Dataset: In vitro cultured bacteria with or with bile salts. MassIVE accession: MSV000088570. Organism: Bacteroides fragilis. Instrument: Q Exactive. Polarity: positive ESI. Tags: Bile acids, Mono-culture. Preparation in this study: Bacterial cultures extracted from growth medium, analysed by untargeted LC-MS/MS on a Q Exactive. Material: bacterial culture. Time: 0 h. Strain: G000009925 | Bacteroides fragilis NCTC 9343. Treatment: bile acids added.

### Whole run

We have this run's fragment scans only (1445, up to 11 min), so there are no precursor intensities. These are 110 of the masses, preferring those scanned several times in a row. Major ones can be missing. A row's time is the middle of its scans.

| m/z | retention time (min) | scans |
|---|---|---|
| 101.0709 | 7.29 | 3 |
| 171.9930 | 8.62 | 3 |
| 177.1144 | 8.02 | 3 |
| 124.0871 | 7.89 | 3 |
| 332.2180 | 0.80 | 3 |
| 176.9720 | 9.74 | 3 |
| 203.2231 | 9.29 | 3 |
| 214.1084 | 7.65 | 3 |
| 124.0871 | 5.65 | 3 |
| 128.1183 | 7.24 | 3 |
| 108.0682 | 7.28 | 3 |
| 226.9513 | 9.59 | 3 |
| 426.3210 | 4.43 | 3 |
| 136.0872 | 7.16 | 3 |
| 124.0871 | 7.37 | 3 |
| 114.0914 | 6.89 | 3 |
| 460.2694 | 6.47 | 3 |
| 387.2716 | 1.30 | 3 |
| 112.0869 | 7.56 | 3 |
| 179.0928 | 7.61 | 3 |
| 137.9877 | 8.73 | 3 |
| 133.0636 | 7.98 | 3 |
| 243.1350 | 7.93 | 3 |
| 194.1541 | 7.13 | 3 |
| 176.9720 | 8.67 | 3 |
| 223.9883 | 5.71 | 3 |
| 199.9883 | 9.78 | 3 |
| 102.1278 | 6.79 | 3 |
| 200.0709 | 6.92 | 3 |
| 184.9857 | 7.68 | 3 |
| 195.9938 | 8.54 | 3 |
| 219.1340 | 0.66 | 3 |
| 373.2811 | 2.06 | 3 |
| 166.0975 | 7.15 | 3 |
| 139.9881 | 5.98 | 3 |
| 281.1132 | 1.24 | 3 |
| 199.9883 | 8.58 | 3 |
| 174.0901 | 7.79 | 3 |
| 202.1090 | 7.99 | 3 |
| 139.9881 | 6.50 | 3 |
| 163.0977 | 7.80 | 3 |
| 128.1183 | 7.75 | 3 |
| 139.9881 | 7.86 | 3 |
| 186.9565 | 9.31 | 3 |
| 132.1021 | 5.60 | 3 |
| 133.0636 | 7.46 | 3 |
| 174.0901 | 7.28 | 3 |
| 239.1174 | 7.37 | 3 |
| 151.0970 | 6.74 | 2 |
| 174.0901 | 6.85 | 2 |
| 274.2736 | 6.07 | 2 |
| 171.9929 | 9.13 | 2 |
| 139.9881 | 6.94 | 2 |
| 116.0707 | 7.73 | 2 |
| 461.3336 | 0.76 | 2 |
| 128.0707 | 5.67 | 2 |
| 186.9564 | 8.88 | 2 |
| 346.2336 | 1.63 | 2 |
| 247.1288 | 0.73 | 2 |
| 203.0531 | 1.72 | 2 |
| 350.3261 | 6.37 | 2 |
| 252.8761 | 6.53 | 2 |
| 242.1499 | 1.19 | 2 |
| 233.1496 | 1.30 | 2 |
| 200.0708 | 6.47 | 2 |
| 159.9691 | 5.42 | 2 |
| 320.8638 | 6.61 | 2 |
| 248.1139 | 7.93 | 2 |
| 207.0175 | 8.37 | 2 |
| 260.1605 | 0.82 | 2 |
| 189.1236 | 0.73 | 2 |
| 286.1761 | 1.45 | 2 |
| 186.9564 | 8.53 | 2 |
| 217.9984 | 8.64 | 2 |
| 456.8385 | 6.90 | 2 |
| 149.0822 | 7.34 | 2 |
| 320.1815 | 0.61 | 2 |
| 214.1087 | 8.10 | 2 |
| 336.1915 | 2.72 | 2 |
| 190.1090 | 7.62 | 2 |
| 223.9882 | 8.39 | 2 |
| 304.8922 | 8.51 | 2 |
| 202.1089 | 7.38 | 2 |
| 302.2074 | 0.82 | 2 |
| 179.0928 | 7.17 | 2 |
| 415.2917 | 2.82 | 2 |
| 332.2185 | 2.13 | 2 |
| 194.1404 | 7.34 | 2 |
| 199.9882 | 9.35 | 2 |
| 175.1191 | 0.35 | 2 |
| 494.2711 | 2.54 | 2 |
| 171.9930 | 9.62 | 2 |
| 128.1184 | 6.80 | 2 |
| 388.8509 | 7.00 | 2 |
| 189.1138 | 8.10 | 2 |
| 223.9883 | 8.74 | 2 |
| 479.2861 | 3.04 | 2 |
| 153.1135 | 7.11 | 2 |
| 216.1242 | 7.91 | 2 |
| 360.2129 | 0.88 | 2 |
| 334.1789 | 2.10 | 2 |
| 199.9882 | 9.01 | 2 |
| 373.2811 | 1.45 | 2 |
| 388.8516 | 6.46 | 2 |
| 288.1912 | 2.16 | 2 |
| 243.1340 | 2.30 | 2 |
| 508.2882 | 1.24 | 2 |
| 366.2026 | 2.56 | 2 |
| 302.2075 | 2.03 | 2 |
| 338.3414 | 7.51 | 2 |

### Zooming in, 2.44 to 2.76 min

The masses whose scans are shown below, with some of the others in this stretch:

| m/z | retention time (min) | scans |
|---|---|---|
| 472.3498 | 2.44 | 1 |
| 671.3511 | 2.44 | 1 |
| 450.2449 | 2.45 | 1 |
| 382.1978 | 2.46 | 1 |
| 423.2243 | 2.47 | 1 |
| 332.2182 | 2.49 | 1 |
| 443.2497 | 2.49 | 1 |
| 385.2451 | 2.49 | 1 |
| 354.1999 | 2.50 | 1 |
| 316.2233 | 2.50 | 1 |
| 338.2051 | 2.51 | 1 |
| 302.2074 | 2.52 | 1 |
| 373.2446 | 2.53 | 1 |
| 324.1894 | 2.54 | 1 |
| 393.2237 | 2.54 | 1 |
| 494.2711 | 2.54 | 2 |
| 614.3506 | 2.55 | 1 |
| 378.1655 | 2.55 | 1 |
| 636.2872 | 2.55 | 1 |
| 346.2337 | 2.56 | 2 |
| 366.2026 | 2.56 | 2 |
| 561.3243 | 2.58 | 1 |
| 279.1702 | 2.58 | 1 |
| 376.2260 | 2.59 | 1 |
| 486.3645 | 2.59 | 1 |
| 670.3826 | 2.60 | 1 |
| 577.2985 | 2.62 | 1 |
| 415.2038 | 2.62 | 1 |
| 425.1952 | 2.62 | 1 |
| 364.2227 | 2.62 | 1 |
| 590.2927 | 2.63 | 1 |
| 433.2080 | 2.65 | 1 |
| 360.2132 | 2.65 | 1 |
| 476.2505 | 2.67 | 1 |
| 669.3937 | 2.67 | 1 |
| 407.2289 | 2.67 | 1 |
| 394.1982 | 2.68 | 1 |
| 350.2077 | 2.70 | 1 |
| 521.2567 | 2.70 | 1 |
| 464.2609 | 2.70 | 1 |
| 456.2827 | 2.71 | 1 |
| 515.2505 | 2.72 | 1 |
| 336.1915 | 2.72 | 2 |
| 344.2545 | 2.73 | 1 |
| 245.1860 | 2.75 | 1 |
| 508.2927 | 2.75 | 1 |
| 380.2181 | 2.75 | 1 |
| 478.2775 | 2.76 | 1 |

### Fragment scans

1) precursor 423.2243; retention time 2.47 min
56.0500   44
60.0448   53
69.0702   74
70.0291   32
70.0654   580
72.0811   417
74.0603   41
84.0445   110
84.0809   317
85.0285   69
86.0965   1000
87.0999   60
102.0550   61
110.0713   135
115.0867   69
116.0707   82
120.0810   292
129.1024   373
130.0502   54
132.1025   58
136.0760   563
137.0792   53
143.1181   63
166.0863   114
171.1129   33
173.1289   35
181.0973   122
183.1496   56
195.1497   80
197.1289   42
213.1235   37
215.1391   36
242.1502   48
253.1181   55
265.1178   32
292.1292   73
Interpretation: [M+H]+ of C20H30N4O6; a weak lead is Ile-Gln-Tyr, CCC(C)C(N)C(=O)NC(CCC(N)=O)C(=O)NC(Cc1ccc(O)cc1)C(=O)O or something close to it. Confidence 0.52.
Fragment ions:
56.0500 C3H6N+
60.0448 C2H6NO+
69.0702 C5H9+
70.0654 C4H8N+
72.0811 C4H10N+
74.0603 C3H8NO+
84.0445 C4H6NO+
84.0809 C5H10N+
85.0285 C4H5O2+
86.0965 C5H12N+
102.0550 C4H8NO2+
110.0713 C5H8N3+
115.0867 C5H11N2O+
116.0707 C5H10NO2+
120.0810 C8H10N+
129.1024 C6H13N2O+
130.0502 C5H8NO3+
132.1025 C6H14NO2+
136.0760 C8H10NO+
143.1181 C7H15N2O+
166.0863 C9H12NO2+
181.0973 C9H13N2O2+
183.1496 C10H19N2O+
195.1497 C11H19N2O+
197.1289 C10H17N2O2+
242.1502 C11H20N3O3+
253.1181 C12H17N2O4+
292.1292 C14H18N3O4+
Chance of each structure for C20H30N4O6 [M+H]+:
Ile-Gln-Tyr, CCC(C)C(N)C(=O)NC(CCC(N)=O)C(=O)NC(Cc1ccc(O)cc1)C(=O)O 22%
Leu-Gln-Tyr, CC(C)CC(N)C(=O)NC(CCC(N)=O)C(=O)NC(Cc1ccc(O)cc1)C(=O)O 4%
not listed 74%

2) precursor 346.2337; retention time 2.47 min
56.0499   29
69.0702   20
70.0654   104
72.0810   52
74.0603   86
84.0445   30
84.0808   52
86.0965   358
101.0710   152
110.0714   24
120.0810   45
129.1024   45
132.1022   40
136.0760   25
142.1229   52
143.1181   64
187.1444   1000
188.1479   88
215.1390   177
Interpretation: Likely formula C16H31N3O5 ([M+H]+, ion C16H32N3O5+). Confidence 0.97. Likely class: Polypeptides.
Fragment ions:
70.0654 C4H8N+
72.0810 C4H10N+
74.0603 C3H8NO+
84.0808 C5H10N+
86.0965 C5H12N+
101.0710 C4H9N2O+
120.0810 C8H10N+
129.1024 C6H13N2O+
132.1022 C6H14NO2+
142.1229 C8H16NO+
143.1181 C7H15N2O+
187.1444 C9H19N2O2+
215.1390 C10H19N2O3+
Chance of each structure for C16H31N3O5 [M+H]+:
Thr-Ile-Ile, CCC(C)C(NC(=O)C(NC(=O)C(N)C(C)O)C(C)CC)C(=O)O 13%
Thr-Ile-Leu, CCC(C)C(NC(=O)C(N)C(C)O)C(=O)NC(CC(C)C)C(=O)O 7%
Thr-Leu-Ile, CCC(C)C(NC(=O)C(CC(C)C)NC(=O)C(N)C(C)O)C(=O)O 5%
not listed 75%

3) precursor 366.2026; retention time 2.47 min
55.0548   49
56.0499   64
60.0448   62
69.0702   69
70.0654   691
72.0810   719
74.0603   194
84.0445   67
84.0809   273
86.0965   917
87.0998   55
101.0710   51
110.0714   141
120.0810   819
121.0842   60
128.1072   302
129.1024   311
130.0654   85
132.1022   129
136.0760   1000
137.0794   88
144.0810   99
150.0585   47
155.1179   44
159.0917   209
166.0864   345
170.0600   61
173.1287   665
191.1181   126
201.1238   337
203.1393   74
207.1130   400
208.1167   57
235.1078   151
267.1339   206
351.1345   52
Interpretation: [M+H]+ of C18H27N3O5; a weak lead is Ser-Ile-Phe, CCC(C)C(NC(=O)C(N)CO)C(=O)NC(Cc1ccccc1)C(=O)O or something close to it. Confidence 0.51.
Fragment ions:
55.0548 C4H7+
56.0499 C3H6N+
60.0448 C2H6NO+
69.0702 C5H9+
70.0654 C4H8N+
72.0810 C4H10N+
74.0603 C3H8NO+
84.0445 C4H6NO+
84.0809 C5H10N+
86.0965 C5H12N+
101.0710 C4H9N2O+
110.0714 C5H8N3+
120.0810 C8H10N+
128.1072 C7H14NO+
129.1024 C6H13N2O+
130.0654 C9H8N+
132.1022 C6H14NO2+
136.0760 C8H10NO+
144.0810 C10H10N+
155.1179 C8H15N2O+
159.0917 C10H11N2+
166.0864 C9H12NO2+
170.0600 C11H8NO+
173.1287 C8H17N2O2+
191.1181 C11H15N2O+
201.1238 C9H17N2O3+
203.1393 C9H19N2O3+
207.1130 C11H15N2O2+
235.1078 C12H15N2O3+
267.1339 C13H19N2O4+

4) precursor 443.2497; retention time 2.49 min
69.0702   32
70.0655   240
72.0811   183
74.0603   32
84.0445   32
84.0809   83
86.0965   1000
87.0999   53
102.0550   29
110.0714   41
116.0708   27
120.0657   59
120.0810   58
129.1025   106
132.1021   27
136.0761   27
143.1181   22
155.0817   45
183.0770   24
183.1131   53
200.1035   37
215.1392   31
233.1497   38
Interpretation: Tentative composition C20H35N4O7+. Another ion of the same compound would help confirm this. Confidence 0.86.
Fragment ions:
70.0655 C4H8N+
72.0811 C4H10N+
84.0809 C5H10N+
86.0965 C5H12N+
110.0714 C5H8N3+
120.0657 C4H10NO3+
120.0810 C8H10N+
129.1025 C6H13N2O+
155.0817 C7H11N2O2+
183.1131 C9H15N2O2+

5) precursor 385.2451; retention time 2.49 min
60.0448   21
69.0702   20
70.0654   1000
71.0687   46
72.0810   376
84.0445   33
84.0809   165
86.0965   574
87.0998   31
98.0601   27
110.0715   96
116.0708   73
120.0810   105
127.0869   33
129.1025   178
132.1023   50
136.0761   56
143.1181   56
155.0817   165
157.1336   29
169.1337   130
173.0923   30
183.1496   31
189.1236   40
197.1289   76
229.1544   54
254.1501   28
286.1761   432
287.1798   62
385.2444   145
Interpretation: Likely formula C18H32N4O5 ([M+H]+, ion C18H33N4O5+). Confidence 0.86.
Fragment ions:
70.0654 C4H8N+
72.0810 C4H10N+
84.0809 C5H10N+
86.0965 C5H12N+
110.0715 C5H8N3+
116.0708 C5H10NO2+
120.0810 C8H10N+
129.1025 C6H13N2O+
132.1023 C6H14NO2+
136.0761 C8H10NO+
143.1181 C7H15N2O+
155.0817 C7H11N2O2+
169.1337 C9H17N2O+
197.1289 C10H17N2O2+
229.1544 C11H21N2O3+
286.1761 C13H24N3O4+
385.2444 C18H33N4O5+ precursor

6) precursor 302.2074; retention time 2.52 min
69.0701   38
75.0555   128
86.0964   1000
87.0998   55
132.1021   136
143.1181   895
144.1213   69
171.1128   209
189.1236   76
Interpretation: Likely formula C14H27N3O4 ([M+H]+, ion C14H28N3O4+). Confidence 0.99.
Fragment ions:
75.0555 C2H7N2O+
86.0964 C5H12N+
132.1021 C6H14NO2+
143.1181 C7H15N2O+
171.1128 C8H15N2O2+
189.1236 C8H17N2O3+
Chance of each structure for C14H27N3O4 [M+H]+:
Gly-Ile-Ile, CCC(C)C(NC(=O)C(NC(=O)CN)C(C)CC)C(=O)O 17%
Gly-Leu-Ile, CCC(C)C(NC(=O)C(CC(C)C)NC(=O)CN)C(=O)O 5%
Gly-Ile-Leu, CCC(C)C(NC(=O)CN)C(=O)NC(CC(C)C)C(=O)O 4%
not listed 74%

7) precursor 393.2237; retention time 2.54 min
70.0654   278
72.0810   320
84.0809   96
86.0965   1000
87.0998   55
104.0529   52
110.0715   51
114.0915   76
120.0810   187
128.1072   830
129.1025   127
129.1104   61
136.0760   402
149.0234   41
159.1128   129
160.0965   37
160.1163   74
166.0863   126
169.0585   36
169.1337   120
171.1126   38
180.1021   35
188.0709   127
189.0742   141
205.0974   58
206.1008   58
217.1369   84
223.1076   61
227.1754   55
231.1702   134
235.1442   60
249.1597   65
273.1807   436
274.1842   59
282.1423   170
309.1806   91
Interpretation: Likely formula C17H32N2O8 ([M+H]+, ion C17H33N2O8+). This scan alone may not settle the call. Confidence 0.80.
Fragment ions:
70.0654 C4H8N+
72.0810 C4H10N+
84.0809 C5H10N+
86.0965 C5H12N+
114.0915 C6H12NO+
120.0810 C8H10N+
128.1072 C7H14NO+
129.1025 C6H13N2O+
136.0760 C8H10NO+
149.0234 C8H5O3+
159.1128 C7H15N2O2+
166.0863 C9H12NO2+
169.1337 C9H17N2O+
188.0709 C11H10NO2+
205.0974 C11H13N2O2+
227.1754 C12H23N2O2+
231.1702 C11H23N2O3+
249.1597 C14H21N2O2+
273.1807 C13H25N2O4+
309.1806 C16H25N2O4+

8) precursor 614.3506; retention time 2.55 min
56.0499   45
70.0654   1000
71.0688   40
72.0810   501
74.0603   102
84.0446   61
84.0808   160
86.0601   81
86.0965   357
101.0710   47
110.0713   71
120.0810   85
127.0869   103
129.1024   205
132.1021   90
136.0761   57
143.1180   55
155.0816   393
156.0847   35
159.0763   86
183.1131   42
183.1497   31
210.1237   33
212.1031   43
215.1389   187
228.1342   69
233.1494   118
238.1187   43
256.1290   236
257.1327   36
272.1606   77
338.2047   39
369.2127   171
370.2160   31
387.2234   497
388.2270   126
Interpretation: Likely formula C27H47N7O9 ([M+H]+, ion C27H48N7O9+). Confidence 0.78.
Fragment ions:
56.0499 C3H6N+
70.0654 C4H8N+
72.0810 C4H10N+
74.0603 C3H8NO+
84.0446 C4H6NO+
84.0808 C5H10N+
86.0601 C4H8NO+
86.0965 C5H12N+
101.0710 C4H9N2O+
110.0713 C5H8N3+
120.0810 C8H10N+
127.0869 C6H11N2O+
129.1024 C6H13N2O+
132.1021 C6H14NO2+
136.0761 C8H10NO+
143.1180 C7H15N2O+
155.0816 C7H11N2O2+
159.0763 C6H11N2O3+
183.1131 C9H15N2O2+
212.1031 C9H14N3O3+
215.1389 C10H19N2O3+
228.1342 C10H18N3O3+
233.1494 C10H21N2O4+
238.1187 C11H16N3O3+
256.1290 C11H18N3O4+
272.1606 C12H22N3O4+
387.2234 C17H31N4O6+

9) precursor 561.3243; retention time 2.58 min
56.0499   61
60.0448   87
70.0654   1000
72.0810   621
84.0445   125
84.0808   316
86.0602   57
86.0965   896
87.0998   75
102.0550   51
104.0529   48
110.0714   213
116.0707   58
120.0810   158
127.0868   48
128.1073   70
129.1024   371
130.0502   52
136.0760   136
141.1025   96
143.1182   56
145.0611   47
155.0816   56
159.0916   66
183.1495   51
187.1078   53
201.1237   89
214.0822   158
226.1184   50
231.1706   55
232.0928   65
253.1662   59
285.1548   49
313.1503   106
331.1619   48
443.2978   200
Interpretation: Tentative composition C24H45N6O9+. Another ion of the same compound would help confirm this. Confidence 0.60.
Fragment ions:
56.0499 C3H6N+
60.0448 C2H6NO+
70.0654 C4H8N+
72.0810 C4H10N+
84.0445 C4H6NO+
84.0808 C5H10N+
86.0602 C4H8NO+
86.0965 C5H12N+
102.0550 C4H8NO2+
110.0714 C5H8N3+
116.0707 C5H10NO2+
120.0810 C8H10N+
127.0868 C6H11N2O+
128.1073 C7H14NO+
129.1024 C6H13N2O+
130.0502 C5H8NO3+
136.0760 C8H10NO+
141.1025 C7H13N2O+
143.1182 C7H15N2O+
145.0611 C5H9N2O3+
155.0816 C7H11N2O2+
159.0916 C10H11N2+
183.1495 C10H19N2O+
187.1078 C8H15N2O3+
201.1237 C9H17N2O3+
214.0822 C8H12N3O4+
226.1184 C10H16N3O3+
231.1706 C11H23N2O3+
232.0928 C8H14N3O5+
253.1662 C12H21N4O2+
285.1548 C11H25O8+
331.1619 C13H23N4O6+

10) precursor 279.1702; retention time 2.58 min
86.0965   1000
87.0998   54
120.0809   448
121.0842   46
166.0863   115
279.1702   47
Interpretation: [M+H]+ of C15H22N2O3; a weak lead is H-Leu-Phe-OH, CC(C)CC(N)C(=O)NC(Cc1ccccc1)C(=O)O or something close to it. Confidence 0.53.
Fragment ions:
86.0965 C5H12N+
120.0809 C8H10N+
166.0863 C9H12NO2+
279.1702 C15H23N2O3+ precursor

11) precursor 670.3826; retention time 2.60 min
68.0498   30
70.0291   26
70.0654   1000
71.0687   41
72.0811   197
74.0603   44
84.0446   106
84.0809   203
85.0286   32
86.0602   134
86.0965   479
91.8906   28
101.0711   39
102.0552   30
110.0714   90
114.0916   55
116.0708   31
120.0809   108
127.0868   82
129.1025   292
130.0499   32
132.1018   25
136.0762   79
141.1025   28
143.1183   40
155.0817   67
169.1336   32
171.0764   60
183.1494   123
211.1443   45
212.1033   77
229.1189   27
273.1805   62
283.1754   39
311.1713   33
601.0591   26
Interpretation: By mass alone: 171.0764 C7H11N2O3+, 155.0817 C7H11N2O2+, 136.0762 C8H10NO+, 129.1025 C6H13N2O+, 127.0868 C6H11N2O+, 120.0809 C8H10N+, 114.0916 C6H12NO+, 110.0714 C5H8N3+, 86.0965 C5H12N+, 86.0602 C4H8NO+, 84.0809 C5H10N+, 84.0446 C4H6NO+, 72.0811 C4H10N+, 70.0654 C4H8N+. No confident formula. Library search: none.

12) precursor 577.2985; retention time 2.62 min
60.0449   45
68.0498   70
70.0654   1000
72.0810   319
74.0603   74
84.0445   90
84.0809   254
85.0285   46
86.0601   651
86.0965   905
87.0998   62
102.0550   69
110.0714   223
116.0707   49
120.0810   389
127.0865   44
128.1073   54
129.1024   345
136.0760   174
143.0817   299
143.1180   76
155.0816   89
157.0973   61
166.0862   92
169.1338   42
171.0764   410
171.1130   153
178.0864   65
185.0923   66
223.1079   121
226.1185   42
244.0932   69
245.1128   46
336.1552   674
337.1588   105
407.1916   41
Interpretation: Tentative composition C27H41N6O8+. Confidence 0.56.
Fragment ions:
60.0449 C2H6NO+
68.0498 C4H6N+
70.0654 C4H8N+
72.0810 C4H10N+
74.0603 C3H8NO+
84.0445 C4H6NO+
84.0809 C5H10N+
85.0285 C4H5O2+
86.0601 C4H8NO+
86.0965 C5H12N+
102.0550 C4H8NO2+
110.0714 C5H8N3+
116.0707 C5H10NO2+
120.0810 C8H10N+
127.0865 C6H11N2O+
128.1073 C7H14NO+
129.1024 C6H13N2O+
136.0760 C8H10NO+
143.0817 C6H11N2O2+
143.1180 C7H15N2O+
155.0816 C7H11N2O2+
157.0973 C7H13N2O2+
166.0862 C9H12NO2+
169.1338 C9H17N2O+
171.0764 C7H11N2O3+
171.1130 C8H15N2O2+
178.0864 C10H12NO2+
185.0923 C8H13N2O3+
223.1079 C11H15N2O3+
226.1185 C10H16N3O3+
244.0932 C9H14N3O5+
245.1128 C10H17N2O5+
336.1552 C16H22N3O5+
407.1916 C19H27N4O6+

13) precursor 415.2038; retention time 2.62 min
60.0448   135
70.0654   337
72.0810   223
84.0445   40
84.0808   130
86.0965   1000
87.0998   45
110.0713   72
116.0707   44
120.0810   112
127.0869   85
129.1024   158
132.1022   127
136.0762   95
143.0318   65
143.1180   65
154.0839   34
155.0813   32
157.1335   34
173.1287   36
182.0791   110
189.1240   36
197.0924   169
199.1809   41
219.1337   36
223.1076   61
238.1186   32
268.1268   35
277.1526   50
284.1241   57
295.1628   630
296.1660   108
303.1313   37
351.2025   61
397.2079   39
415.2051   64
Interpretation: By mass alone: 143.1180 C7H15N2O+, 136.0762 C8H10NO+, 132.1022 C6H14NO2+, 129.1024 C6H13N2O+, 127.0869 C6H11N2O+, 120.0810 C8H10N+, 110.0713 C5H8N3+, 86.0965 C5H12N+, 84.0808 C5H10N+, 72.0810 C4H10N+, 70.0654 C4H8N+, 60.0448 C2H6NO+. No confident formula. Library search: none.

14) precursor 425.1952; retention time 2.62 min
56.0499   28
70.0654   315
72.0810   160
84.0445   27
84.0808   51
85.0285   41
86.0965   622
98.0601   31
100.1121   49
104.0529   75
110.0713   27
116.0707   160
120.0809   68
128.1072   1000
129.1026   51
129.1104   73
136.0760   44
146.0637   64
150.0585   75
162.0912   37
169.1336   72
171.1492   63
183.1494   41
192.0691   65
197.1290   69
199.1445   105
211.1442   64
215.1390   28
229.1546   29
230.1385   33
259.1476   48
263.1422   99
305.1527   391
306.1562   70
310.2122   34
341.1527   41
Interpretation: Likely formula C17H32N2O8S ([M+H]+, ion C17H33N2O8S+). Confidence 0.77.
Fragment ions:
70.0654 C4H8N+
72.0810 C4H10N+
84.0808 C5H10N+
85.0285 C4H5O2+
86.0965 C5H12N+
100.1121 C6H14N+
104.0529 C4H10NS+
116.0707 C5H10NO2+
120.0809 C8H10N+
128.1072 C7H14NO+
129.1026 C6H13N2O+
136.0760 C8H10NO+
146.0637 C6H12NOS+
150.0585 C5H12NO2S+
169.1336 C9H17N2O+
171.1492 C9H19N2O+
183.1494 C10H19N2O+
192.0691 C7H14NO3S+
197.1290 C10H17N2O2+
199.1445 C10H19N2O2+
211.1442 C11H19N2O2+
259.1476 C12H23N2O2S+
263.1422 C11H23N2O3S+
305.1527 C13H25N2O4S+
341.1527 C16H25N2O4S+

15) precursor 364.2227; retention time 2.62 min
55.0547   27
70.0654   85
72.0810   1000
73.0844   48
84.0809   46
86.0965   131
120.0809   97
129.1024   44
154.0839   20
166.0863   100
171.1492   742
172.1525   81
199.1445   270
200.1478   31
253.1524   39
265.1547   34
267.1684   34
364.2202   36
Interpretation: Likely Val-Val-Phe, CC(C)C(N)C(=O)NC(C(=O)NC(Cc1ccccc1)C(=O)O)C(C)C or a close isomer (C19H29N3O4, [M+H]+). Confidence 0.75. Likely class: Polypeptides.
Fragment ions:
70.0654 C4H8N+
72.0810 C4H10N+
84.0809 C5H10N+
86.0965 C5H12N+
120.0809 C8H10N+
129.1024 C6H13N2O+
166.0863 C9H12NO2+
171.1492 C9H19N2O+
199.1445 C10H19N2O2+
364.2202 C19H30N3O4+ precursor

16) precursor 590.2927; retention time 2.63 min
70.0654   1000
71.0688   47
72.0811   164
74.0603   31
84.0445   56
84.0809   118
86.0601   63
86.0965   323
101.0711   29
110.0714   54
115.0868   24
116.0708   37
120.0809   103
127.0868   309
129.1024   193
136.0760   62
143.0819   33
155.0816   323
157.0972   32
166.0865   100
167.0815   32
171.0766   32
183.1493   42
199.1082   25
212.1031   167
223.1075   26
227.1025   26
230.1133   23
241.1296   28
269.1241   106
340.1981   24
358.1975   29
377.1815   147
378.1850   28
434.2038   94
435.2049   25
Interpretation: Tentative composition C27H40N7O8+. Confidence 0.55.
Fragment ions:
70.0654 C4H8N+
72.0811 C4H10N+
84.0445 C4H6NO+
84.0809 C5H10N+
86.0601 C4H8NO+
86.0965 C5H12N+
110.0714 C5H8N3+
120.0809 C8H10N+
127.0868 C6H11N2O+
129.1024 C6H13N2O+
136.0760 C8H10NO+
155.0816 C7H11N2O2+
166.0865 C9H12NO2+
183.1493 C10H19N2O+
212.1031 C9H14N3O3+
377.1815 C18H25N4O5+
434.2038 C20H28N5O6+

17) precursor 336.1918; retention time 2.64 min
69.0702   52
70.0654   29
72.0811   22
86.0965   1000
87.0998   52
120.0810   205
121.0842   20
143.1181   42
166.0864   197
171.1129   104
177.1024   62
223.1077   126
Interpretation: [M+H]+ of C17H25N3O4; a weak lead is Ile-Gly-Phe, CCC(C)C(N)C(=O)NCC(=O)NC(Cc1ccccc1)C(=O)O or something close to it. Confidence 0.61. Likely class: Polypeptides.
Fragment ions:
69.0702 C5H9+
86.0965 C5H12N+
120.0810 C8H10N+
143.1181 C7H15N2O+
166.0864 C9H12NO2+
171.1129 C8H15N2O2+
177.1024 C10H13N2O+
223.1077 C11H15N2O3+

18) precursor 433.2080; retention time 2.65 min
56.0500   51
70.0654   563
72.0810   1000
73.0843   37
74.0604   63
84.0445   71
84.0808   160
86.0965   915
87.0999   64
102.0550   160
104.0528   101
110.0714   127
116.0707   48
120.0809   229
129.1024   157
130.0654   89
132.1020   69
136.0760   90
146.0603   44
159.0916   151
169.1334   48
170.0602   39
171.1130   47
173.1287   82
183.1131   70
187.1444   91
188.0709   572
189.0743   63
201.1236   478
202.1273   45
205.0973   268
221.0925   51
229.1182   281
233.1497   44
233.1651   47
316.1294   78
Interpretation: [M+H]+ of C21H28N4O6; a weak lead is CC(C)C(N)C(=O)NC(CCC(=O)O)C(=O)NC(Cc1c[nH]c2ccccc12)C(=O)O or something close to it. Confidence 0.52. Likely class: Polypeptides.
Fragment ions:
56.0500 C3H6N+
70.0654 C4H8N+
72.0810 C4H10N+
74.0604 C3H8NO+
84.0445 C4H6NO+
84.0808 C5H10N+
86.0965 C5H12N+
102.0550 C4H8NO2+
110.0714 C5H8N3+
116.0707 C5H10NO2+
120.0809 C8H10N+
129.1024 C6H13N2O+
130.0654 C9H8N+
132.1020 C6H14NO2+
136.0760 C8H10NO+
146.0603 C9H8NO+
159.0916 C10H11N2+
169.1334 C9H17N2O+
171.1130 C8H15N2O2+
173.1287 C8H17N2O2+
183.1131 C9H15N2O2+
187.1444 C9H19N2O2+
188.0709 C11H10NO2+
201.1236 C9H17N2O3+
205.0973 C11H13N2O2+
221.0925 C11H13N2O3+
229.1182 C10H17N2O4+
233.1497 C10H21N2O4+
233.1651 C14H21N2O+
316.1294 C16H18N3O4+
Chance of each structure for C21H28N4O6 [M+H]+:
CC(C)C(N)C(=O)NC(CCC(=O)O)C(=O)NC(Cc1c[nH]c2ccccc12)C(=O)O 34%
CC(C)C(NC(=O)C(N)CCC(=O)O)C(=O)NC(Cc1c[nH]c2ccccc12)C(=O)O 7%
not listed 59%

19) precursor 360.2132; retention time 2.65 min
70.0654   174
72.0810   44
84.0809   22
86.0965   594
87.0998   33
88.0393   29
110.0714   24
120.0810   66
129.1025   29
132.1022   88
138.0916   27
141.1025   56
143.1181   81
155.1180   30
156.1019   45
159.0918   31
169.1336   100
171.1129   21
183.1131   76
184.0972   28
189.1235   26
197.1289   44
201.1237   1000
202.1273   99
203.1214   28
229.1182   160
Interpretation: Likely formula C16H29N3O6 ([M+H]+, ion C16H30N3O6+). Confidence 0.97. Likely class: Polypeptides.
Fragment ions:
70.0654 C4H8N+
72.0810 C4H10N+
86.0965 C5H12N+
120.0810 C8H10N+
132.1022 C6H14NO2+
141.1025 C7H13N2O+
143.1181 C7H15N2O+
156.1019 C8H14NO2+
169.1336 C9H17N2O+
183.1131 C9H15N2O2+
197.1289 C10H17N2O2+
201.1237 C9H17N2O3+
229.1182 C10H17N2O4+
Chance of each structure for C16H29N3O6 [M+H]+:
Asp-Ile-Ile, CCC(C)C(NC(=O)C(NC(=O)C(N)CC(=O)O)C(C)CC)C(=O)O 11%
Asp-Leu-Ile, CCC(C)C(NC(=O)C(CC(C)C)NC(=O)C(N)CC(=O)O)C(=O)O 8%
Asp-Leu-Leu, CC(C)CC(NC(=O)C(CC(C)C)NC(=O)C(N)CC(=O)O)C(=O)O 7%
Asp-Ile-Leu, CCC(C)C(NC(=O)C(N)CC(=O)O)C(=O)NC(CC(C)C)C(=O)O 7%
not listed 67%

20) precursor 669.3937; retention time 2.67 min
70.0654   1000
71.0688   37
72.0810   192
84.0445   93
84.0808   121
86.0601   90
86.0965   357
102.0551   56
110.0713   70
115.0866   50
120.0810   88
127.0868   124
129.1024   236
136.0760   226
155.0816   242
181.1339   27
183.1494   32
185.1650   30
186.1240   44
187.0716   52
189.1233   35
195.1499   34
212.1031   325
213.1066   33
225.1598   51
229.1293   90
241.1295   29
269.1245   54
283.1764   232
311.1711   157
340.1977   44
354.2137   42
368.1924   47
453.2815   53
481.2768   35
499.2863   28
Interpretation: By mass alone: 155.0816 C7H11N2O2+, 136.0760 C8H10NO+, 129.1024 C6H13N2O+, 127.0868 C6H11N2O+, 120.0810 C8H10N+, 115.0866 C5H11N2O+, 110.0713 C5H8N3+, 102.0551 C4H8NO2+, 86.0965 C5H12N+, 86.0601 C4H8NO+, 84.0808 C5H10N+, 84.0445 C4H6NO+, 72.0810 C4H10N+, 70.0654 C4H8N+. Tentative formulas, best first: C30H53N8O9+, score 0.08. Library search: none.

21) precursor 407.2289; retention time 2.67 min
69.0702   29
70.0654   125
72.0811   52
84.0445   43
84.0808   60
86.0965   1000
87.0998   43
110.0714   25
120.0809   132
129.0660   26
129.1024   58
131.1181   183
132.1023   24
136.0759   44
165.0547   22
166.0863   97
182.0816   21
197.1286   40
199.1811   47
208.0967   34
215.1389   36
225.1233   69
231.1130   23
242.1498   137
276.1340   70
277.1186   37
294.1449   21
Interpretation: [M+H]+ of C20H30N4O5; a weak lead is Leu-Gln-Phe, CC(C)CC(N)C(=O)NC(CCC(N)=O)C(=O)NC(Cc1ccccc1)C(=O)O or something close to it. Confidence 0.52. Likely class: Polypeptides.
Fragment ions:
70.0654 C4H8N+
72.0811 C4H10N+
84.0445 C4H6NO+
84.0808 C5H10N+
86.0965 C5H12N+
120.0809 C8H10N+
129.1024 C6H13N2O+
131.1181 C6H15N2O+
136.0759 C8H10NO+
166.0863 C9H12NO2+
197.1286 C10H17N2O2+
199.1811 C11H23N2O+
225.1233 C11H17N2O3+
242.1498 C11H20N3O3+
276.1340 C14H18N3O3+

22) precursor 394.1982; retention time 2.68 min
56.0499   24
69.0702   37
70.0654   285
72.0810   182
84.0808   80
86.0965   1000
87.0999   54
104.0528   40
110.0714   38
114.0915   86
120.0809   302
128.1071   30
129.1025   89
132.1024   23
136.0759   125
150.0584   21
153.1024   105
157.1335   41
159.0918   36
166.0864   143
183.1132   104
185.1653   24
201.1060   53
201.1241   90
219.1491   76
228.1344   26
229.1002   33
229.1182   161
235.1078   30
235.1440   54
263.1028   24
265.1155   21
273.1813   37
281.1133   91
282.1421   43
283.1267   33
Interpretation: Likely formula C19H27N3O6 ([M+H]+, ion C19H28N3O6+). Confidence 0.97.
Fragment ions:
70.0654 C4H8N+
72.0810 C4H10N+
84.0808 C5H10N+
86.0965 C5H12N+
114.0915 C6H12NO+
120.0809 C8H10N+
129.1025 C6H13N2O+
136.0759 C8H10NO+
153.1024 C8H13N2O+
157.1335 C8H17N2O+
166.0864 C9H12NO2+
183.1132 C9H15N2O2+
201.1241 C9H17N2O3+
219.1491 C13H19N2O+
229.1182 C10H17N2O4+
235.1440 C13H19N2O2+
281.1133 C13H17N2O5+
Chance of each structure for C19H27N3O6 [M+H]+:
Ile-Asp-Phe, CCC(C)C(N)C(=O)NC(CC(=O)O)C(=O)NC(Cc1ccccc1)C(=O)O 20%
Leu-Asp-Phe, CC(C)CC(N)C(=O)NC(CC(=O)O)C(=O)NC(Cc1ccccc1)C(=O)O 11%
not listed 69%

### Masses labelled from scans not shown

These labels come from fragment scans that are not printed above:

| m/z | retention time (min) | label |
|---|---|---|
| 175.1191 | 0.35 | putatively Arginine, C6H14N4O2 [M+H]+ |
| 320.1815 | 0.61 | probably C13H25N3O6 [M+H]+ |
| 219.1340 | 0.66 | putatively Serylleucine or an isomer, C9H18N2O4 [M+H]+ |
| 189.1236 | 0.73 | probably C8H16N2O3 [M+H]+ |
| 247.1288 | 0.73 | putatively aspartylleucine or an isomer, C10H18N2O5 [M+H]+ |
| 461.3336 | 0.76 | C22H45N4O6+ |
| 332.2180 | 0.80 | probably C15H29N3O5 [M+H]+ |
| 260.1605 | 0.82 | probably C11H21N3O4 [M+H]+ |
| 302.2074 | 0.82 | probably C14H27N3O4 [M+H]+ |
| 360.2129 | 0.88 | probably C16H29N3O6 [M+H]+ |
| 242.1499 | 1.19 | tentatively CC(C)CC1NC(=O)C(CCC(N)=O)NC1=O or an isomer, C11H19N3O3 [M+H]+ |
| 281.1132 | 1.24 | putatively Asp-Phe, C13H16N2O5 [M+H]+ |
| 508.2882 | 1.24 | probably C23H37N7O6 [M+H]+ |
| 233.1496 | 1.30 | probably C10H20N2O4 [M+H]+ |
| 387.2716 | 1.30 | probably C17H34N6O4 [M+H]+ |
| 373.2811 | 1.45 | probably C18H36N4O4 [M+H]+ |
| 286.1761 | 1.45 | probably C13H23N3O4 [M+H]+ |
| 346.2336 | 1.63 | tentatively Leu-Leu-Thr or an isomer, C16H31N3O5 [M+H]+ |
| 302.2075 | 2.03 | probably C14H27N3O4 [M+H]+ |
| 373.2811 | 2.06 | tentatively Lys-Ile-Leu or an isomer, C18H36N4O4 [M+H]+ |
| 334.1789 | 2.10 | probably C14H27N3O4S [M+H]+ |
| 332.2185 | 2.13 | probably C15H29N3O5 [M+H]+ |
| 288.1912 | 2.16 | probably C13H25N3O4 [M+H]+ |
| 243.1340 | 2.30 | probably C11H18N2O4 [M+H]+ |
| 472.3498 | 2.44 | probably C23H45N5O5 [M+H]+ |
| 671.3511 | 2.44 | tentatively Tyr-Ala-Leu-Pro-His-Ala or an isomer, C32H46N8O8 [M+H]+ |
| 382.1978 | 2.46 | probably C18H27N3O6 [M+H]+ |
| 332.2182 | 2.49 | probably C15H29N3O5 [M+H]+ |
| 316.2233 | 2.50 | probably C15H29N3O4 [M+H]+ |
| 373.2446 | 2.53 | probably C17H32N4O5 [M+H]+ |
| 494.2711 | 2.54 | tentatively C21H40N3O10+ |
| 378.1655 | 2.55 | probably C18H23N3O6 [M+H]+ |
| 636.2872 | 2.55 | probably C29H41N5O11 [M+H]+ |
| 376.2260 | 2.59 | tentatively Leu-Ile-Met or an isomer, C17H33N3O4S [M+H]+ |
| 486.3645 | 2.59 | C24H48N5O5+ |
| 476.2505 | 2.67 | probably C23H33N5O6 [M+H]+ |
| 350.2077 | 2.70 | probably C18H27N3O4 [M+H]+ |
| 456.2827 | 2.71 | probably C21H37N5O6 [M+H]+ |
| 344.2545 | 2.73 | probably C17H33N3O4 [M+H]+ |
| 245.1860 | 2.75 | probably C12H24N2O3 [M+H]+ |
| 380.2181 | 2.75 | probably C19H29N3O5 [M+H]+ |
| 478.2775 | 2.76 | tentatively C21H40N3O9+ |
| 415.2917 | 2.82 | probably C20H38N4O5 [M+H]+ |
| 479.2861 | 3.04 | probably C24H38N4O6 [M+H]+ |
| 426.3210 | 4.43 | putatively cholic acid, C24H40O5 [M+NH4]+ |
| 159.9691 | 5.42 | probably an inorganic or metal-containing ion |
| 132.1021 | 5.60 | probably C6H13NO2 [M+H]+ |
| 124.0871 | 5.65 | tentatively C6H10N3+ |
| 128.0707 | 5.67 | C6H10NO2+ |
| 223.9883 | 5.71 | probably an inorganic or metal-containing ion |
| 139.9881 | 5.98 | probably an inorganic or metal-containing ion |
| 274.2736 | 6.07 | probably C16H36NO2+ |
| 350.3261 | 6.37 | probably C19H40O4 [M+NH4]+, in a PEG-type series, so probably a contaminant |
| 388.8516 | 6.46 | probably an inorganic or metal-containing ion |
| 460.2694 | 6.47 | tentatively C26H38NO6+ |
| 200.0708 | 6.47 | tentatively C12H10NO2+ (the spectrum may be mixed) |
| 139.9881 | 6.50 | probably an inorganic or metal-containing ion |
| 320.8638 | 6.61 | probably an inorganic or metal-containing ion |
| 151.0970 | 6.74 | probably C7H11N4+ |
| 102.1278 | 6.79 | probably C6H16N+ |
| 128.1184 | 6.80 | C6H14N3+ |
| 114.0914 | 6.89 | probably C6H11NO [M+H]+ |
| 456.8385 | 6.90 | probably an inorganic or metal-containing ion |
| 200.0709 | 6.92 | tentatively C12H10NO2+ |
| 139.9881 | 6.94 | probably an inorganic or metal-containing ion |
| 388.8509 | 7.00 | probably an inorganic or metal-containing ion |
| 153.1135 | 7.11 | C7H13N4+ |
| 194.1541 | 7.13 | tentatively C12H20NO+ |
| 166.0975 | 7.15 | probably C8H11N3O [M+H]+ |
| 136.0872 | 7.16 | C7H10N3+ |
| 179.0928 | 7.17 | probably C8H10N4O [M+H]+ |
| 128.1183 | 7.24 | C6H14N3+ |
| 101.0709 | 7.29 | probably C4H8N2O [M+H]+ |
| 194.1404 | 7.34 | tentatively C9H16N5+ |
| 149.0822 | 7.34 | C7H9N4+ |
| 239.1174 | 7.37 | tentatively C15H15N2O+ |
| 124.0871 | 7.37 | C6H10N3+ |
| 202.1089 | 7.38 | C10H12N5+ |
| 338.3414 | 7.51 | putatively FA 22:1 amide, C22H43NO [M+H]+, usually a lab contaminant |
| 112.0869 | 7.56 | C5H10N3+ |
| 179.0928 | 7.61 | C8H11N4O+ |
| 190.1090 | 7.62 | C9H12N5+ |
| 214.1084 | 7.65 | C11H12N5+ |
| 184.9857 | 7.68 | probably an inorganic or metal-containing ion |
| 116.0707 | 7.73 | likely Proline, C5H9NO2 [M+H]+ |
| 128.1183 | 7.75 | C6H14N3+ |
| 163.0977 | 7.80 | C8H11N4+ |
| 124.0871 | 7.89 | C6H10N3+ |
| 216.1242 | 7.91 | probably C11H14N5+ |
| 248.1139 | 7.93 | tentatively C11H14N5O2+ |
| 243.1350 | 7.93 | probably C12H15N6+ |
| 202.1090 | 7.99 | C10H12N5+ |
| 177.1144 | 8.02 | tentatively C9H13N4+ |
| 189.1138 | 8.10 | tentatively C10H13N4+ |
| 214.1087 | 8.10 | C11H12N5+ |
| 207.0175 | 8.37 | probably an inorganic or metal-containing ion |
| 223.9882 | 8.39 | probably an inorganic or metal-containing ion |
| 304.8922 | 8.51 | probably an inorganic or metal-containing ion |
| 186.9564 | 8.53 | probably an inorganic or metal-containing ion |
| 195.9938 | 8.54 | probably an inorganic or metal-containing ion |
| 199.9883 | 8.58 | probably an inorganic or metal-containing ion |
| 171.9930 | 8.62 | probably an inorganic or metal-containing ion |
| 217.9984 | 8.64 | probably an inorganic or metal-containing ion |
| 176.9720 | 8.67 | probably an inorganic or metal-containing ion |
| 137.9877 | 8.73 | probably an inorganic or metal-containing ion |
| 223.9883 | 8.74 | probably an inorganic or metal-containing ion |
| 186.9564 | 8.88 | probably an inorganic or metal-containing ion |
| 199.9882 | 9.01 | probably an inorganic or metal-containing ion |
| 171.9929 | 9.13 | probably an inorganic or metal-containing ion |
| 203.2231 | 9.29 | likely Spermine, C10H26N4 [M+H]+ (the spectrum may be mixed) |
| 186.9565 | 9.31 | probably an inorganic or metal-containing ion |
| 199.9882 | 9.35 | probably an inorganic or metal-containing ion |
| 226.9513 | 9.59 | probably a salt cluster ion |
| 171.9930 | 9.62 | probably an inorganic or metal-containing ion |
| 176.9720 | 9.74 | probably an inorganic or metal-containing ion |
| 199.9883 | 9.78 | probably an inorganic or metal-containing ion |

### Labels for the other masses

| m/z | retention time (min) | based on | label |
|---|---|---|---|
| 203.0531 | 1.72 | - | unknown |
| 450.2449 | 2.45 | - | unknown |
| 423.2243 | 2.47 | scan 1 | tentatively Ile-Gln-Tyr or an isomer, C20H30N4O6 [M+H]+ |
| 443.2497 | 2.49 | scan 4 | tentatively C20H35N4O7+ |
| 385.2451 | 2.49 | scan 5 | probably C18H32N4O5 [M+H]+ |
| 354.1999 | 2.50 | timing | probably [M+Na]+ of the molecule that gives 332.2182 (C15H29N3O5) |
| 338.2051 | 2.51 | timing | probably [M+Na]+ of the molecule that gives 316.2233 (C15H29N3O4) |
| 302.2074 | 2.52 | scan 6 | probably C14H27N3O4 [M+H]+ |
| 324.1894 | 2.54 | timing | probably [M+Na]+ of the molecule that gives 302.2074 (C14H27N3O4) |
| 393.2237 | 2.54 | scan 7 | probably C17H32N2O8 [M+H]+ |
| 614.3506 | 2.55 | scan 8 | probably C27H47N7O9 [M+H]+ |
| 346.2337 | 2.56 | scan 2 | probably C16H31N3O5 [M+H]+ |
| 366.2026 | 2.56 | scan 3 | tentatively Ser-Ile-Phe or an isomer, C18H27N3O5 [M+H]+ |
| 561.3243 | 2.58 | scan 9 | tentatively C24H45N6O9+ |
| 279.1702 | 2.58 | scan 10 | tentatively H-Leu-Phe-OH or an isomer, C15H22N2O3 [M+H]+ |
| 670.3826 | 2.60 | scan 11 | unknown |
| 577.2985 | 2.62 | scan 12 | tentatively C27H41N6O8+ |
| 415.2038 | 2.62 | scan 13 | unknown |
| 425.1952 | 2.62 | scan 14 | probably C17H32N2O8S [M+H]+ |
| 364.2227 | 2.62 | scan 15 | likely Val-Val-Phe or an isomer, C19H29N3O4 [M+H]+ |
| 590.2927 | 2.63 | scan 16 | tentatively C27H40N7O8+ |
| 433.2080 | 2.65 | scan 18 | tentatively CC(C)C(N)C(=O)NC(CCC(=O)O)C(=O)NC(Cc1c[nH]c2ccccc12)C(=O)O or an isomer, C21H28N4O6 [M+H]+ |
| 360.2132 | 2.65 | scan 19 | probably C16H29N3O6 [M+H]+ |
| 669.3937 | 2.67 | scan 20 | unknown |
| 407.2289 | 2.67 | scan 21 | tentatively Leu-Gln-Phe or an isomer, C20H30N4O5 [M+H]+ |
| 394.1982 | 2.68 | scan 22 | probably C19H27N3O6 [M+H]+ |
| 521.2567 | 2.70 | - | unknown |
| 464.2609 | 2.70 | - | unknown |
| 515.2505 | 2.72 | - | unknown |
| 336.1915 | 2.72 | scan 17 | tentatively Ile-Gly-Phe or an isomer, C17H25N3O4 [M+H]+ |
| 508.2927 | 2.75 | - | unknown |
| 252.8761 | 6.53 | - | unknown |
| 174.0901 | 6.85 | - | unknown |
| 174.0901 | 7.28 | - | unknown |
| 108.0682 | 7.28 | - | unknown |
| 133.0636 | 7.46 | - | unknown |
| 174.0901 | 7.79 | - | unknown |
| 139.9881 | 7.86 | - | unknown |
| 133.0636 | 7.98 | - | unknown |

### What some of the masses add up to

- At 2.49 min, 2 masses probably come from one molecule, C15H29N3O5: 332.2182 [M+H]+ and 354.1999 [M+Na]+.
- At 2.50 min, 2 masses probably come from one molecule, C15H29N3O4: 316.2233 [M+H]+ and 338.2051 [M+Na]+.
- At 2.52 min, 2 masses probably come from one molecule, C14H27N3O4: 302.2074 [M+H]+ and 324.1894 [M+Na]+.